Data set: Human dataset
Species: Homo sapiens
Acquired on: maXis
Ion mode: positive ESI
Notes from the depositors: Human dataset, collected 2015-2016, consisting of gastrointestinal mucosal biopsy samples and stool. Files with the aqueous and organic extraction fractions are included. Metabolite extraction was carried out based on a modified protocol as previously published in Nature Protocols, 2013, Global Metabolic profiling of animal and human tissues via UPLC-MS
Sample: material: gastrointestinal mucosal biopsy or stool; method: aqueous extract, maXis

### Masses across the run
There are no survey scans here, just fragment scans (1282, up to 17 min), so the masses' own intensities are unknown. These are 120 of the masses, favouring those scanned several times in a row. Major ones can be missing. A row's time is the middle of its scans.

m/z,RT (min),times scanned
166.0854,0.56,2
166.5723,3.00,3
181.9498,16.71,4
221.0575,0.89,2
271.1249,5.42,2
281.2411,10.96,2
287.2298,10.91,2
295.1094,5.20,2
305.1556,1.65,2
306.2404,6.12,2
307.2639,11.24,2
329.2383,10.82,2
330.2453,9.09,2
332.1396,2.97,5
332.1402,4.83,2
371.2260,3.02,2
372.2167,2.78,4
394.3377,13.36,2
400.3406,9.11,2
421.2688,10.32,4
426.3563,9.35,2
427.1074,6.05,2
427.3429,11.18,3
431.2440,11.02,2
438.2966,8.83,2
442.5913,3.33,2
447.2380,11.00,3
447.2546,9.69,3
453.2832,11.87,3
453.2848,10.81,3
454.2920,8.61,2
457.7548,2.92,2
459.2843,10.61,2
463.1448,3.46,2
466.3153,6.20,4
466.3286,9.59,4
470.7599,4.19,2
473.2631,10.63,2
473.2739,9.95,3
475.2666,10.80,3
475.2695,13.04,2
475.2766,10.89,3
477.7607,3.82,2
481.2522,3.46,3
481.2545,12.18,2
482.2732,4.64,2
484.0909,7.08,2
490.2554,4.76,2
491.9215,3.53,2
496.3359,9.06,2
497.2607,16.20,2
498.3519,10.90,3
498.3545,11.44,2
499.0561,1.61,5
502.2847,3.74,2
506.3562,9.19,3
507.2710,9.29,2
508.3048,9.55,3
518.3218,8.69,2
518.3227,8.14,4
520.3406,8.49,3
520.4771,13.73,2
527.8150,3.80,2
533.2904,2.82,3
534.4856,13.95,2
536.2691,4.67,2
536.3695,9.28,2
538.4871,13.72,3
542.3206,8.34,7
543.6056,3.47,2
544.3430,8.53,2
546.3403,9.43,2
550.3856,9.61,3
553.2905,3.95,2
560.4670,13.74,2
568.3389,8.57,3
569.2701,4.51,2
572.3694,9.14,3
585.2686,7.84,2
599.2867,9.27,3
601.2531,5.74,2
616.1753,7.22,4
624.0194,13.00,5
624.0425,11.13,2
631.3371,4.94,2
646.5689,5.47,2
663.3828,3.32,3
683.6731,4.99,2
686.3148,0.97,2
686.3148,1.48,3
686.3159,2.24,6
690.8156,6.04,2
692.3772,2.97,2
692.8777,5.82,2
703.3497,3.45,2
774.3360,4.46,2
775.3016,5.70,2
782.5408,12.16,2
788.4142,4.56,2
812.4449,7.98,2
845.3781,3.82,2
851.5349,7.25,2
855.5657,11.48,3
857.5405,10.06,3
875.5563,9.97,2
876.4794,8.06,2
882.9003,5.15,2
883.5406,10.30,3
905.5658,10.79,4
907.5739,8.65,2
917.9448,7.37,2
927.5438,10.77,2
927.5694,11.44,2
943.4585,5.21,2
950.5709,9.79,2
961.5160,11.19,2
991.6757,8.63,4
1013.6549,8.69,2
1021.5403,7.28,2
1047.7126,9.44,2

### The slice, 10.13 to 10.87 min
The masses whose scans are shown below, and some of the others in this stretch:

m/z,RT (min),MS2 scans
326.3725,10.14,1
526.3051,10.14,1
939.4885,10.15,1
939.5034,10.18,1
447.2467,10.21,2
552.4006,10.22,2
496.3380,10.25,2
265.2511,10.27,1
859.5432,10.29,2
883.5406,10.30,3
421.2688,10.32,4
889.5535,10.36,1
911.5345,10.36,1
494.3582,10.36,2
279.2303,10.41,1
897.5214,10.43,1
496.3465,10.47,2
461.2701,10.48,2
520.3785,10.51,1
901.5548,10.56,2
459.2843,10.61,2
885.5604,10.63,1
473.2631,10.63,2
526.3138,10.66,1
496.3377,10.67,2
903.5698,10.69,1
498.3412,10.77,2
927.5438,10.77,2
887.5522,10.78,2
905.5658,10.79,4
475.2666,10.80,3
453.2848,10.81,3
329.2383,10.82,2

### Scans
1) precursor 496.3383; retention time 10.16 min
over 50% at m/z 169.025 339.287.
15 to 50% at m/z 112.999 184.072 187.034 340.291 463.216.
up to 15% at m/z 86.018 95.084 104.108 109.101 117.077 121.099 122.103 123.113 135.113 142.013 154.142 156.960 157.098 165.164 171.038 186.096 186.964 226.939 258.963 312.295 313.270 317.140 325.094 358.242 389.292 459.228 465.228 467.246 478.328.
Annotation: Low-mass fragments fit 165.164 C12H21+, 142.013 C5H4NO4+, 109.101 C8H13+. Formula: undetermined. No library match.

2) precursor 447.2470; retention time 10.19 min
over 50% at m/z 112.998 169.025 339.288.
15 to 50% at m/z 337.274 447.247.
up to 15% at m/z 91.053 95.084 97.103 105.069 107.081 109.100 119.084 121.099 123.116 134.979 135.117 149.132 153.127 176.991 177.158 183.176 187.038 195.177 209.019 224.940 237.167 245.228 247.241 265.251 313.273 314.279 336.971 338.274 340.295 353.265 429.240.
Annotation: Best ion formula, uncertain: C20H41NaO7P+. This ion alone may not settle the call. Confidence 0.65.
Annotated peaks: 95.084 = C7H11+ | 105.069 = C8H9+ | 109.100 = C8H13+ | 119.084 = C9H11+ | 123.116 = C9H15+ | 135.117 = C10H15+ | 149.132 = C11H17+ | 153.127 = C10H17O+ | 176.991 = C3H7NaO5P+ | 247.241 = C18H31+ | 265.251 = C18H33O+ | 313.273 = C19H37O3+ | 353.265 = C19H38NaO4+ (loss of CH3O3P) | 447.247 = C20H41NaO7P+ (precursor)

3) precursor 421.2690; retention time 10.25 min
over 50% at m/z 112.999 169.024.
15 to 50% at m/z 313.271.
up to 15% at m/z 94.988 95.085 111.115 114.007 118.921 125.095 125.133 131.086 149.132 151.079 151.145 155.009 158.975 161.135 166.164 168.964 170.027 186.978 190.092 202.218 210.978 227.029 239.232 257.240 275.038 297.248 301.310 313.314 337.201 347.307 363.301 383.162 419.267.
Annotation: Low-mass fragments fit 149.132 C11H17+, 131.086 C10H11+, 125.133 C9H17+, 111.115 C8H15+, 95.085 C7H11+. Ranked ion formulas (unconfirmed): C21H42O6P+, score 0.16. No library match.

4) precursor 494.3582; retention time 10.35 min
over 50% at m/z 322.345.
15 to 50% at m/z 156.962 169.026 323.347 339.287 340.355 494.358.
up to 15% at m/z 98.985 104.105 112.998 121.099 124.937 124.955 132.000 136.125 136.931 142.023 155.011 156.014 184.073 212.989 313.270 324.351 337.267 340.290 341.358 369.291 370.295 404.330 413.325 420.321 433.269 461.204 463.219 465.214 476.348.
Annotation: Best ion formula, uncertain: C25H53NO6P+. Confidence 0.71. Class: Glycerophospholipids.
Annotated peaks: 98.985 = H4O4P+ | 112.998 = CH6O4P+ | 121.099 = C9H13+ | 169.026 = C4H10O5P+ | 184.073 = C5H15NO4P+ | 322.345 = C22H44N+ | 339.287 = C21H39O3+ | 340.355 = C22H46NO+ | 420.321 = C22H47NO4P+ (loss of C3H6O2) | 476.348 = C25H51NO5P+ (loss of H2O) | 494.358 = C25H53NO6P+ (precursor)

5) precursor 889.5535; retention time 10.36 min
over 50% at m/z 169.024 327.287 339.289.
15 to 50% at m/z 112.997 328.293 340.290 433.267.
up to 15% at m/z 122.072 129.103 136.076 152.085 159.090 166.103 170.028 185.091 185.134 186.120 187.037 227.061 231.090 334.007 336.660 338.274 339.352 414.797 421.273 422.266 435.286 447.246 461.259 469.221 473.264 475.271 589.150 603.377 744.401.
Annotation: Low-mass fragments fit 136.076 C8H10NO+. Formula: undetermined. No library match.

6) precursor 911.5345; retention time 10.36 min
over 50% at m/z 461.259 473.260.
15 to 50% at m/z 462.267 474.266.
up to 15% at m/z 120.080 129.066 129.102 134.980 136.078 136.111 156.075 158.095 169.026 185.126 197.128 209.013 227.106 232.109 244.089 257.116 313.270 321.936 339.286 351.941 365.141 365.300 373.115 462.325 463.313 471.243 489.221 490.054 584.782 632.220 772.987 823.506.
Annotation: Low-mass fragments fit 158.095 C11H12N+. Formula: undetermined. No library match.

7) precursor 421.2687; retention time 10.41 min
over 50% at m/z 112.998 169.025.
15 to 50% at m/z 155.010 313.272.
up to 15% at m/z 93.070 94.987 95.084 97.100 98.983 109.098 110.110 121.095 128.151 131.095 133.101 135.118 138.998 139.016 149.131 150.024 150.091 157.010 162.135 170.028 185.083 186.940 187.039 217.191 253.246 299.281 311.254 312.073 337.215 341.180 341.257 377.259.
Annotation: Low-mass fragments fit 133.101 C10H13+, 93.070 C7H9+. Formula: undetermined. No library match.

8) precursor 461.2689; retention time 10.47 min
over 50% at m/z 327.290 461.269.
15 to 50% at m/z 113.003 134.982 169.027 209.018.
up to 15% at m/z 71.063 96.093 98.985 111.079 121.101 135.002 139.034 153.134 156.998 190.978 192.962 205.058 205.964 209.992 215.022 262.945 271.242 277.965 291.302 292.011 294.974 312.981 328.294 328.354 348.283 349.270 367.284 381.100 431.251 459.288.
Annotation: Low-mass fragments fit 121.101 C9H13+. Formula: undetermined. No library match.

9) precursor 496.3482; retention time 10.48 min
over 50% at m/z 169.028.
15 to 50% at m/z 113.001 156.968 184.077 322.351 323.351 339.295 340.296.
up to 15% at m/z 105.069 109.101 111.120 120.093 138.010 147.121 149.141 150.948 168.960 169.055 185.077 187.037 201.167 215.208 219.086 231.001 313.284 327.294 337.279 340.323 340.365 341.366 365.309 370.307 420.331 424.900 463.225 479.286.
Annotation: Low-mass fragments fit 109.101 C8H13+, 105.069 C8H9+. Formula: undetermined. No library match.

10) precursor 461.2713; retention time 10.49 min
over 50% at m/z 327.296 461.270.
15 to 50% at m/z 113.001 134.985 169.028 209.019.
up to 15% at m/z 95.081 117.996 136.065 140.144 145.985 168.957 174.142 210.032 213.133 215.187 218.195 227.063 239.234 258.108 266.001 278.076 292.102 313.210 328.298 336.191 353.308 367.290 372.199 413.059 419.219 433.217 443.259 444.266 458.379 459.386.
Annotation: Mass differences fit H2O to 443.259. Low-mass fragments fit 140.144 C9H18N+. Formula: undetermined. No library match.

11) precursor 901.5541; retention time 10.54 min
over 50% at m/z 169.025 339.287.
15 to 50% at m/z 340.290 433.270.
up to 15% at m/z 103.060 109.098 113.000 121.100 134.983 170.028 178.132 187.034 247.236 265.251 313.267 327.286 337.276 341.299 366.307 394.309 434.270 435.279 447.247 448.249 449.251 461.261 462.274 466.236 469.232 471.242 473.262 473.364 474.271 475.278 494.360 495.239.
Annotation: Best ion formula, uncertain: C44H87O14P2+. This ion alone may not settle the call. Confidence 0.62.
Annotated peaks: 113.000 = CH6O4P+ | 169.025 = C4H10O5P+ | 187.034 = C4H12O6P+ | 265.251 = C18H33O+ | 339.287 = C21H39O3+ | 447.247 = C22H40O7P+ | 473.262 = C24H42O7P+

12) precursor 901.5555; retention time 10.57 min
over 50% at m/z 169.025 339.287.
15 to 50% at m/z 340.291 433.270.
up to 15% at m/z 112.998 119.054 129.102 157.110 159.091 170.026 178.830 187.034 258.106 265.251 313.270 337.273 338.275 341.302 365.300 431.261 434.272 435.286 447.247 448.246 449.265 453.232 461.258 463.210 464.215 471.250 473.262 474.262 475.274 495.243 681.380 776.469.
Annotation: Best ion formula, uncertain: C44H87O14P2+. This ion alone may not settle the call. Confidence 0.65.
Annotated peaks: 112.998 = CH6O4P+ | 169.025 = C4H10O5P+ | 187.034 = C4H12O6P+ | 265.251 = C18H33O+ | 337.273 = C21H37O3+ | 339.287 = C21H39O3+ | 341.302 = C21H41O3+ | 447.247 = C22H40O7P+ | 473.262 = C24H42O7P+

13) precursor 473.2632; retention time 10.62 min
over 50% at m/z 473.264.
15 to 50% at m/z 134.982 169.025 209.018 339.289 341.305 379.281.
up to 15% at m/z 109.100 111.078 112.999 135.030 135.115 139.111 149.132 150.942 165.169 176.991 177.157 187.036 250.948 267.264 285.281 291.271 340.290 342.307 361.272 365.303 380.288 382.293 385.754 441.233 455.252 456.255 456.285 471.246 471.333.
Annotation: Tentatively CCCCCCCCC=CCCCCCCCC(=O)OCC(O)COP(=O)(O)OC or a related isomer (C22H43O7P, [M+Na]+). Confidence 0.50. Class: Glycerophospholipids.
Annotated peaks: 109.100 = C8H13+ | 111.078 = C5H12NaO+ | 134.982 = CH5NaO4P+ | 135.115 = C10H15+ | 139.111 = C9H15O+ | 149.132 = C11H17+ | 150.942 = C2O6P+ | 176.991 = C3H7NaO5P+ | 209.018 = C4H11NaO6P+ | 339.289 = C21H39O3+ | 341.305 = C21H41O3+ | 361.272 = C21H38NaO3+ | 365.303 = C21H42NaO3+ | 379.281 = C21H40NaO4+ (loss of CH3O3P) | 441.233 = C21H39NaO6P+ (loss of CH4O) | 455.252 = C22H41NaO6P+ (loss of H2O) | 473.264 = C22H43NaO7P+ (precursor)
Candidates for C22H43O7P [M+Na]+, with the chance of each: CCCCCCCCC=CCCCCCCCC(=O)OCC(O)COP(=O)(O)OC (0.40) | (2-methoxy-3-phosphonooxypropyl) (Z)-octadec-9-enoate, CCCCCCCCC=CCCCCCCCC(=O)OCC(COP(=O)(O)O)OC (0.23) | CCCCCCCCC=CCCCCCCCC(=O)OC(CO)COP(=O)(O)OC (0.06) | something else (0.31)

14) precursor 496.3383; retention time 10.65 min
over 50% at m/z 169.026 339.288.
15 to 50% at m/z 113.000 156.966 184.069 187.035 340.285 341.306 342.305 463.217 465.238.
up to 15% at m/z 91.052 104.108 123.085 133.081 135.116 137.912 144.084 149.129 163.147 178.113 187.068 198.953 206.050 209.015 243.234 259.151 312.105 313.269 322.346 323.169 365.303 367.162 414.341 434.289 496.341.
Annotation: Best ion formula, uncertain: C24H51NO7P+. Confidence 0.52.
Annotated peaks: 104.108 = C5H14NO+ | 113.000 = CH6O4P+ | 135.116 = C10H15+ | 163.147 = C12H19+ | 169.026 = C4H10O5P+ | 187.035 = C4H12O6P+ | 322.346 = C22H44N+ | 339.288 = C21H39O3+ | 340.285 = C20H38NO3+ | 365.303 = C23H41O3+ | 496.341 = C24H51NO7P+ (precursor)

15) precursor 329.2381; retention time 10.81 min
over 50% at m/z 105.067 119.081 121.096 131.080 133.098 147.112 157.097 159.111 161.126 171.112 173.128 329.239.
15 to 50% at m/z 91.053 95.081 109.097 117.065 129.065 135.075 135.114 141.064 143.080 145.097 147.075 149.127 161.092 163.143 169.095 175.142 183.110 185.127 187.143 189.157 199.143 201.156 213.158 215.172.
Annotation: Low-mass fragments fit 163.143 C7H19N2O2+, 149.127 C6H17N2O2+, 147.112 C6H15N2O2+, 129.065 C5H9N2O2+, 121.096 C4H13N2O2+, 91.053 C7H7+. Formula: undetermined. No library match.

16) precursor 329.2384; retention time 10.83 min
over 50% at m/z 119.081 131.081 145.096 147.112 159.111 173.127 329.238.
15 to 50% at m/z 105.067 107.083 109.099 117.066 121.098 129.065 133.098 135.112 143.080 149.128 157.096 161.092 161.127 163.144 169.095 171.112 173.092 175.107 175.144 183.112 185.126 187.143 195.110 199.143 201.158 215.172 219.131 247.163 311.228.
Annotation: Mass differences fit H2O to 311.228. Low-mass fragments fit 129.065 C5H9N2O2+. Formula: undetermined. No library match.

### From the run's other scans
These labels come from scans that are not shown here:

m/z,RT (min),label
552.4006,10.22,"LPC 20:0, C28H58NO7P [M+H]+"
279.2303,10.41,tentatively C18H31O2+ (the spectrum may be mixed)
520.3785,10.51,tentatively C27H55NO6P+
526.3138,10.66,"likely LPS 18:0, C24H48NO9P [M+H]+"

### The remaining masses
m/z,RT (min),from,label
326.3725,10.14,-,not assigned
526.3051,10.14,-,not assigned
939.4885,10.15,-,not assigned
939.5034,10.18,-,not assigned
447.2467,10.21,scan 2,tentatively C20H41NaO7P+
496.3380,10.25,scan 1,not assigned
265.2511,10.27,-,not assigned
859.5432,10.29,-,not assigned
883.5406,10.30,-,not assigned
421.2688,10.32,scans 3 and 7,not assigned
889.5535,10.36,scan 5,not assigned
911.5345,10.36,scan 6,not assigned
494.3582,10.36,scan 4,tentatively C25H53NO6P+
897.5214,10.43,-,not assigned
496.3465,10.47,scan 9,not assigned
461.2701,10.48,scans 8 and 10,not assigned
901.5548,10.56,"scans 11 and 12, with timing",probably [2M+H]+ of the molecule that gives 473.2631 (tentatively CCCCCCCCC=CCCCCCCCC(=O)OCC(O)COP(=O)(O)OC or an isomer)
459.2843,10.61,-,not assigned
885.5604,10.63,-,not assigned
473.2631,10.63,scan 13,"tentatively CCCCCCCCC=CCCCCCCCC(=O)OCC(O)COP(=O)(O)OC or an isomer, C22H43O7P [M+Na]+"
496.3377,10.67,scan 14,tentatively C24H51NO7P+
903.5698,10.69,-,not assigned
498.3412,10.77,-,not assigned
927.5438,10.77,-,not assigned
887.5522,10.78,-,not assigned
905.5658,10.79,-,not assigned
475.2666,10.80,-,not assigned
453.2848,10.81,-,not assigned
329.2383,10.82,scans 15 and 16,not assigned

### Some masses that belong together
- At 10.63 min, 2 masses probably come from one molecule, tentatively CCCCCCCCC=CCCCCCCCC(=O)OCC(O)COP(=O)(O)OC or an isomer (C22H43O7P): 473.2631 [M+Na]+ and 901.5548 [2M+H]+.